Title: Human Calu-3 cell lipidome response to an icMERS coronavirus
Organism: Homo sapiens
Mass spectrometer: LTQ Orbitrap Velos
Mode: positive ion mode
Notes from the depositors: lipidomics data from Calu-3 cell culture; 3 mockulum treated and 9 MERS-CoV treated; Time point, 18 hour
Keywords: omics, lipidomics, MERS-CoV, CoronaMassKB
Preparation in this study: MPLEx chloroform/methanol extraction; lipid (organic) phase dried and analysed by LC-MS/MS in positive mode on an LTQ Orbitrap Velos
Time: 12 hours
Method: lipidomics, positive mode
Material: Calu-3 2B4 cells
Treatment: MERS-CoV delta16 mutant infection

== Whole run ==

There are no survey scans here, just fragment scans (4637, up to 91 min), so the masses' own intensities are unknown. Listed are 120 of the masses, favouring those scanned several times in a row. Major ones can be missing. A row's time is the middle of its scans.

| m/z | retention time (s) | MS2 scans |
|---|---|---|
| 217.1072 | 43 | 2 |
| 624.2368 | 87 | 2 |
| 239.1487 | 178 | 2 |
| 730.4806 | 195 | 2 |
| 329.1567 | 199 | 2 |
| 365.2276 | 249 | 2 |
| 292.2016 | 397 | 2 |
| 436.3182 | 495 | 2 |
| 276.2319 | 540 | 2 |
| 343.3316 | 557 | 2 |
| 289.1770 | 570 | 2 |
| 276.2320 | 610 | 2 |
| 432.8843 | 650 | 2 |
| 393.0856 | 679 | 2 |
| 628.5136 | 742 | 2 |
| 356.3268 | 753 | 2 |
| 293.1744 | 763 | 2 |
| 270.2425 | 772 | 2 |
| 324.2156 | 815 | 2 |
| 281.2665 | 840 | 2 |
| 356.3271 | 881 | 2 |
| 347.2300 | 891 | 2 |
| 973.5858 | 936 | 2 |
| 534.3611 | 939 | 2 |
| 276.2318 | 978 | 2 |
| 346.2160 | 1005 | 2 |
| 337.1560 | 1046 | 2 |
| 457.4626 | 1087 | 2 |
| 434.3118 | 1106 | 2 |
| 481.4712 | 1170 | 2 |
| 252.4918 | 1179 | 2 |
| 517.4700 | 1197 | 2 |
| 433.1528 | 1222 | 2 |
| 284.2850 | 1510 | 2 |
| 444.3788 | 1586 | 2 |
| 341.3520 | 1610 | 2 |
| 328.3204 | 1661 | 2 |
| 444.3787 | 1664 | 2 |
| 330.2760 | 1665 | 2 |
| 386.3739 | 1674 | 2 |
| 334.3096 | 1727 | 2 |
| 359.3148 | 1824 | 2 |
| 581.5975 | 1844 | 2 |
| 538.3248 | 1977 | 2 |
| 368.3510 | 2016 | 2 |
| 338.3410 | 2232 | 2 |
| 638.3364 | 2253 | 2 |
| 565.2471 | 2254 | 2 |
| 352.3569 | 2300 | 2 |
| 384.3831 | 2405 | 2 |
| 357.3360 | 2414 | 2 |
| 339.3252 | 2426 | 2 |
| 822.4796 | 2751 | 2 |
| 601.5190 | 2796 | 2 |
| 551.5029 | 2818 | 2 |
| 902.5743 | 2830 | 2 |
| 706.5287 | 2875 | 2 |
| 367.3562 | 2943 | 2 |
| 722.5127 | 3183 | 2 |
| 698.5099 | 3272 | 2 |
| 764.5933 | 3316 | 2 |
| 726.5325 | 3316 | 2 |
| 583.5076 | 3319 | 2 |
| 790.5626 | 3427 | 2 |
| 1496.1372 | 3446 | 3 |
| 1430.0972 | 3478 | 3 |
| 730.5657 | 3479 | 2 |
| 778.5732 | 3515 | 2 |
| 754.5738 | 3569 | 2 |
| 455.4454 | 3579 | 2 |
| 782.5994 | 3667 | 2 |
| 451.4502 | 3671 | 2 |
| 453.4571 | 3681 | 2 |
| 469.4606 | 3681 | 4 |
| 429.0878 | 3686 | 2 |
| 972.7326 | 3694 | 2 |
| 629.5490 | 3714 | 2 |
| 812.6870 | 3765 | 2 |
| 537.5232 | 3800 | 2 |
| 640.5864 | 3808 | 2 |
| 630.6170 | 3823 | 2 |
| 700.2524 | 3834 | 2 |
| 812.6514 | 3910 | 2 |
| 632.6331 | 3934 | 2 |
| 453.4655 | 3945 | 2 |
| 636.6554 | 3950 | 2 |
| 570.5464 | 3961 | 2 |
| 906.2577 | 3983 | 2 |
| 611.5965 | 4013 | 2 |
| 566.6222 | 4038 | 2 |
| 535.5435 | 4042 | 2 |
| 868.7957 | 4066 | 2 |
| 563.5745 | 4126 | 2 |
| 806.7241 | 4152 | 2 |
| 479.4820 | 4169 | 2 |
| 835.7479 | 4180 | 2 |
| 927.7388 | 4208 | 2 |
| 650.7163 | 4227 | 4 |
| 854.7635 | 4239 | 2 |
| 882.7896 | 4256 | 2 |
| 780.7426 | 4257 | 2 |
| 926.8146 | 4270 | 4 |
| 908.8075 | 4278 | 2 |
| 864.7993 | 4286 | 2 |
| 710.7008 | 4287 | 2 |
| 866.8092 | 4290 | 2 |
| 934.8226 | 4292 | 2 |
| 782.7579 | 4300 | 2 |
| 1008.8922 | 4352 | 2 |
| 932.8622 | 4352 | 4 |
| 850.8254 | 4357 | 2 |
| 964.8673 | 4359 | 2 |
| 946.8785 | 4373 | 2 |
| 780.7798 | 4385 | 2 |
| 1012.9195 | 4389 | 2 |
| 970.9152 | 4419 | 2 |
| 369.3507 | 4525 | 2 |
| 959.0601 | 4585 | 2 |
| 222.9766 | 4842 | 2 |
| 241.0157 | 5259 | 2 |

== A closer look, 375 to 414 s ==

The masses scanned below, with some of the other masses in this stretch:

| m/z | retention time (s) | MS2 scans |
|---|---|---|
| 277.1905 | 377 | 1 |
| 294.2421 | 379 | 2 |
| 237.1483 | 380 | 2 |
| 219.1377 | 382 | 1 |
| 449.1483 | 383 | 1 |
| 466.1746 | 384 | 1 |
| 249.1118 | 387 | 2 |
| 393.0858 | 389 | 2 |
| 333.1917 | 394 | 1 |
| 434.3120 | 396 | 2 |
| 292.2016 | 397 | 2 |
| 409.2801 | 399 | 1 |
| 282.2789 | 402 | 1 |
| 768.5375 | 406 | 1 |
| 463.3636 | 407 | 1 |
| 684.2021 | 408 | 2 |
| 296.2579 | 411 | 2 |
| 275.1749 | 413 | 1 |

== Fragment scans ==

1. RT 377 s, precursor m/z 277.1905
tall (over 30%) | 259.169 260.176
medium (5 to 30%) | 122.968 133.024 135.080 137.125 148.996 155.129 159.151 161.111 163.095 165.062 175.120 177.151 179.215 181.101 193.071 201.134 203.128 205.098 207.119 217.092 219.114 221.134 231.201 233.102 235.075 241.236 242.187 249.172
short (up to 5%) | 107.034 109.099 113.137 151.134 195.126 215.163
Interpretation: Best ion formula, uncertain: C16H25N2O2+. A better scan would help confirm this.

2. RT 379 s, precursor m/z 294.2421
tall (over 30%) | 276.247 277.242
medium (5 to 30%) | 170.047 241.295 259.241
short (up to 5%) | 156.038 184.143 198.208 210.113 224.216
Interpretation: Best ion formula, uncertain: C18H32NO2+. A better scan would help confirm this.

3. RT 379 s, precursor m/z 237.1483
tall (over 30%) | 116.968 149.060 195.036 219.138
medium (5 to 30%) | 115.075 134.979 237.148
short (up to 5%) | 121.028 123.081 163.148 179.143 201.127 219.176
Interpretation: C14H21O3+; most likely C14H20O3 as [M+H]+. No structure assigned. Class: Organooxygen compounds.
Peaks:
- m/z 237.148 precursor
- m/z 219.138 C14H19O2+ (H2O lost)
- m/z 163.148 C12H19+ (C2H2O3 lost)
- m/z 149.060 C9H9O2+ (C5H12O lost)
- m/z 115.075 C6H11O2+ (C8H10O lost)

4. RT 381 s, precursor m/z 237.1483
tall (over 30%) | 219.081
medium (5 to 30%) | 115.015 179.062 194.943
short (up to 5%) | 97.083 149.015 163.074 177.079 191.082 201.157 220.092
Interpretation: Composition C14H21O3+; not identified further. A better scan would help confirm this. Some main peaks are unassigned, so the spectrum may be mixed.

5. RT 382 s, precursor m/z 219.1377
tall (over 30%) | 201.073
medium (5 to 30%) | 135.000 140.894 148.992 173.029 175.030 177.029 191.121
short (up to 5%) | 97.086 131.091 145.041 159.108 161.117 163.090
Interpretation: Composition C14H19O2+; not identified further. A better scan would help confirm this. Some main peaks are unassigned, so the spectrum may be mixed.

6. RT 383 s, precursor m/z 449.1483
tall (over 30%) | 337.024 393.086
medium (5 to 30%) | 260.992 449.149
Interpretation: Best ion formula, uncertain: C19H31O8P2+. A better scan would help confirm this.
Peaks:
- m/z 449.149 precursor
- m/z 393.086 C15H23O8P2+ (C4H8 lost)
- m/z 337.024 C11H15O8P2+ (C8H16 lost)
- m/z 260.992 C5H11O8P2+ (C14H20 lost)
Structure candidates for C19H30O8P2 [M+H]+, most likely first:
- CC(C)(C)c1ccc(OP2(=O)OCC3(COP(=O)(O)OC3)CO2)c(C(C)(C)C)c1 0.32
- none of these 0.68

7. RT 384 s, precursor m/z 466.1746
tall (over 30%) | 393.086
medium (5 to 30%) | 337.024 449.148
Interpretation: Best ion formula, uncertain: C19H34NO8P2+. Another ion of the same compound would help confirm this.
Peaks:
- m/z 449.148 C19H31O8P2+ (NH3 lost)
- m/z 393.086 C15H23O8P2+ (C4H11N lost)
- m/z 337.024 C11H15O8P2+ (C8H19N lost)

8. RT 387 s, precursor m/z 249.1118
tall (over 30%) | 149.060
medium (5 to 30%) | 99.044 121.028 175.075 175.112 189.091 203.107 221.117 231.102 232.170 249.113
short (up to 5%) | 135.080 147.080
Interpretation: Composition C14H17O4+; not identified further.
Peaks:
- m/z 249.113 precursor
- m/z 231.102 C14H15O3+ (H2O lost)
- m/z 221.117 C13H17O3+ (CO lost)
- m/z 203.107 C13H15O2+ (CH2O2 lost)
- m/z 189.091 C12H13O2+ (C2H4O2 lost)
- m/z 175.112 C12H15O+ (C2H2O3 lost)
- m/z 175.075 C11H11O2+ (C3H6O2 lost)
- m/z 149.060 C9H9O2+ (C5H8O2 lost)
- m/z 135.080 C9H11O+ (C5H6O3 lost)
- m/z 121.028 C7H5O2+ (C7H12O2 lost)
- m/z 99.044 C5H7O2+ (C9H10O2 lost)

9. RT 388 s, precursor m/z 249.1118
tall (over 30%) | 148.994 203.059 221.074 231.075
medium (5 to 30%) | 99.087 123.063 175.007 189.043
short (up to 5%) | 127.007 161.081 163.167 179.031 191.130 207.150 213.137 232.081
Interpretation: Composition C14H17O4+; not identified further. A better scan would help confirm this. Some main peaks are unassigned, so the spectrum may be mixed.

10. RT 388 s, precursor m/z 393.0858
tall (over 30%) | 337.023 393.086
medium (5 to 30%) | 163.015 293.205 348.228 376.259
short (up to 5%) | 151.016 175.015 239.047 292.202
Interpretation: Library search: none. Tentative formulas, best first: C15H23O8P2+, score 0.11. Neutral losses: C4H8 to 337.023.

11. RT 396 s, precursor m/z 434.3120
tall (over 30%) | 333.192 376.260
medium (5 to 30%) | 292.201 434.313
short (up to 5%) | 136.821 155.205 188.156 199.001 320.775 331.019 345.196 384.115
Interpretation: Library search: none. Formula: undetermined.

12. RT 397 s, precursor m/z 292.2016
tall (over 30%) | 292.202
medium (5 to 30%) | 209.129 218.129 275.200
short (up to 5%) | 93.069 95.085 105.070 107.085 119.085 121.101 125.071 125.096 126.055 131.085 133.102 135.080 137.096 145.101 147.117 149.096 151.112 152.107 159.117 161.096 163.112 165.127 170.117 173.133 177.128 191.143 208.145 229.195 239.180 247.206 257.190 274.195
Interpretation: C16H26N3O2+; most likely C16H25N3O2 as [M+H]+. No structure assigned.
Peaks:
- m/z 292.202 precursor
- m/z 218.129 C12H16N3O+ (C4H10O lost)
- m/z 209.129 C11H17N2O2+ (C5H9N lost)
- m/z 208.145 C11H18N3O+ (C5H8O lost)
- m/z 191.143 C13H19O+ (C3H7N3O lost)
- m/z 177.128 C12H17O+ (C4H9N3O lost)
- m/z 173.133 C13H17+ (C3H9N3O2 lost)
- m/z 170.117 C9H16NO2+ (C7H10N2 lost)
- m/z 165.127 C11H17O+ (C5H9N3O lost)
- m/z 163.112 C11H15O+ (C5H11N3O lost)
- m/z 161.096 C11H13O+ (C5H13N3O lost)
- m/z 159.117 C12H15+ (C4H11N3O2 lost)
- m/z 152.107 C9H14NO+ (C7H12N2O lost)
- m/z 151.112 C10H15O+ (C6H11N3O lost)
- m/z 149.096 C10H13O+ (C6H13N3O lost)
- m/z 147.117 C11H15+ (C5H11N3O2 lost)
- m/z 145.101 C11H13+ (C5H13N3O2 lost)
- m/z 137.096 C9H13O+ (C7H13N3O lost)
- m/z 135.080 C9H11O+ (C7H15N3O lost)
- m/z 133.102 C10H13+ (C6H13N3O2 lost)
- m/z 131.085 C10H11+ (C6H15N3O2 lost)
- m/z 126.055 C6H8NO2+ (C10H18N2 lost)
- m/z 125.096 C8H13O+ (C8H13N3O lost)
- m/z 125.071 C6H9N2O+ (C10H17NO lost)
- m/z 121.101 C9H13+ (C7H13N3O2 lost)
- m/z 119.085 C9H11+ (C7H15N3O2 lost)
- m/z 107.085 C8H11+ (C8H15N3O2 lost)
- m/z 105.070 C8H9+ (C8H17N3O2 lost)
- m/z 95.085 C7H11+ (C9H15N3O2 lost)
- m/z 93.069 C7H9+ (C9H17N3O2 lost)

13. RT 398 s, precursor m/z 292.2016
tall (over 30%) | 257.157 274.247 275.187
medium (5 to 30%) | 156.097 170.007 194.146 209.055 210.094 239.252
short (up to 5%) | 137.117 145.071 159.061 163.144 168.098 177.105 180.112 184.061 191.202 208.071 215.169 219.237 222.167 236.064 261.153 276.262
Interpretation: Best ion formula, uncertain: C16H26N3O2+. A better scan would help confirm this. Some main peaks are unassigned, so the spectrum may be mixed.

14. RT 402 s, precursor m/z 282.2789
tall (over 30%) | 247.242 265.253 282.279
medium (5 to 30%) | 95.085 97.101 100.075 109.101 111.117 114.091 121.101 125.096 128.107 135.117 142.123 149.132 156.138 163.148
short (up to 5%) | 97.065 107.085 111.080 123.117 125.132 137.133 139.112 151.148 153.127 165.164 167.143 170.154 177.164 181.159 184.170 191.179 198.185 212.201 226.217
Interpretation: Tentatively the lipid FA 18:1 amide (C18H35NO, [M+H]+).
Peaks:
- m/z 282.279 precursor
- m/z 265.253 C18H33O+ (NH3 lost)
- m/z 247.242 C18H31+ (H2O + NH3 lost)
- m/z 226.217 C14H28NO+ (C4H8 lost)
- m/z 212.201 C13H26NO+ (C5H10 lost)
- m/z 198.185 C12H24NO+ (C6H12 lost)
- m/z 184.170 C11H22NO+ (C7H14 lost)
- m/z 181.159 C12H21O+ (C6H15N lost)
- m/z 170.154 C10H20NO+ (C8H16 lost)
- m/z 167.143 C11H19O+ (C7H17N lost)
- m/z 165.164 C12H21+ (C6H15NO lost)
- m/z 156.138 C9H18NO+ (C9H18 lost)
- m/z 153.127 C10H17O+ (C8H19N lost)
- m/z 151.148 C11H19+ (C7H17NO lost)
- m/z 149.132 C11H17+
- m/z 142.123 C8H16NO+ (C10H20 lost)
- m/z 139.112 C9H15O+ (C9H21N lost)
- m/z 137.133 C10H17+ (C8H19NO lost)
- m/z 135.117 C10H15+
- m/z 128.107 C7H14NO+ (C11H22 lost)
- m/z 125.132 C9H17+ (C9H19NO lost)
- m/z 125.096 C8H13O+ (C10H23N lost)
- m/z 123.117 C9H15+ (C9H21NO lost)
- m/z 121.101 C9H13+
- m/z 114.091 C6H12NO+ (C12H24 lost)
- m/z 111.117 C8H15+ (C10H21NO lost)
- m/z 111.080 C7H11O+ (C11H25N lost)
- m/z 109.101 C8H13+ (C10H23NO lost)
- m/z 107.085 C8H11+
- m/z 100.075 C5H10NO+ (C13H26 lost)
- m/z 97.101 C7H13+ (C11H23NO lost)
- m/z 97.065 C6H9O+ (C12H27N lost)
- m/z 95.085 C7H11+ (C11H25NO lost)

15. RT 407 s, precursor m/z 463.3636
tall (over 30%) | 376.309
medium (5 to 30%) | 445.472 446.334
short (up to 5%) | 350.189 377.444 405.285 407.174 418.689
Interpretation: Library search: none. Tentative formulas, best first: C26H47N4O3+, score 0.77. If right, neutral C26H46N4O3, [M+H]+.

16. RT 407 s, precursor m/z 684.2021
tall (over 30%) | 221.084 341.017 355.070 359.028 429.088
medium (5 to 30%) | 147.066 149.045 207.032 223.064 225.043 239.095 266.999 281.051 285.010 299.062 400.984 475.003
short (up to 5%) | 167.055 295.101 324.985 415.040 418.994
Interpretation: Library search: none. Formula: undetermined. Small ions: 149.045 C5H9O5+, 147.066 C6H11O4+.

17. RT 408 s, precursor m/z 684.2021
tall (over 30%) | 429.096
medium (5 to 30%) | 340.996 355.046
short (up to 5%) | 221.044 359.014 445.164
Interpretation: Reads as siloxane background ion. A better scan would help confirm this.

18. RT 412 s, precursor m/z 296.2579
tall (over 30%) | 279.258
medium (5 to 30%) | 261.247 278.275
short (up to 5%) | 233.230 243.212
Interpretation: Composition C18H34NO2+; not identified further. A better scan would help confirm this. Some main peaks are unassigned, so the spectrum may be mixed.

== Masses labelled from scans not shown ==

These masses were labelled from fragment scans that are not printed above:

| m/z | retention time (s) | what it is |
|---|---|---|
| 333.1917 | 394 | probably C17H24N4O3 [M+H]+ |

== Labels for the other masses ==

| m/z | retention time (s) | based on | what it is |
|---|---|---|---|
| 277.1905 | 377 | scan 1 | tentatively C16H25N2O2+ |
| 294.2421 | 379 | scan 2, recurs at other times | tentatively C18H32NO2+ (perhaps background, or a peak's tail) |
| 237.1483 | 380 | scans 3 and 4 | probably C14H20O3 [M+H]+ |
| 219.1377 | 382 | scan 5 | probably C14H19O2+ (the spectrum may be mixed) |
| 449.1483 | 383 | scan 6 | tentatively C19H31O8P2+ |
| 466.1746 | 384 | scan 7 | tentatively C19H34NO8P2+ |
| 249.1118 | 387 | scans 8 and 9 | C14H17O4+ |
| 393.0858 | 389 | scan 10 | unlabelled |
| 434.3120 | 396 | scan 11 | unlabelled |
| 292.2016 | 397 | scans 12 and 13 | probably C16H25N3O2 [M+H]+ |
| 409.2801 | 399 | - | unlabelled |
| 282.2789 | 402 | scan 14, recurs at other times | tentatively FA 18:1 amide, C18H35NO [M+H]+, usually a lab contaminant (perhaps background, or a peak's tail) |
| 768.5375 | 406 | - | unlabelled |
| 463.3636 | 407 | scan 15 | unlabelled |
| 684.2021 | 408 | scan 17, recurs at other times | probably a siloxane background ion (perhaps background, or a peak's tail) |
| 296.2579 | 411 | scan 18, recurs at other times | probably C18H34NO2+ (the spectrum may be mixed) (perhaps background, or a peak's tail) |
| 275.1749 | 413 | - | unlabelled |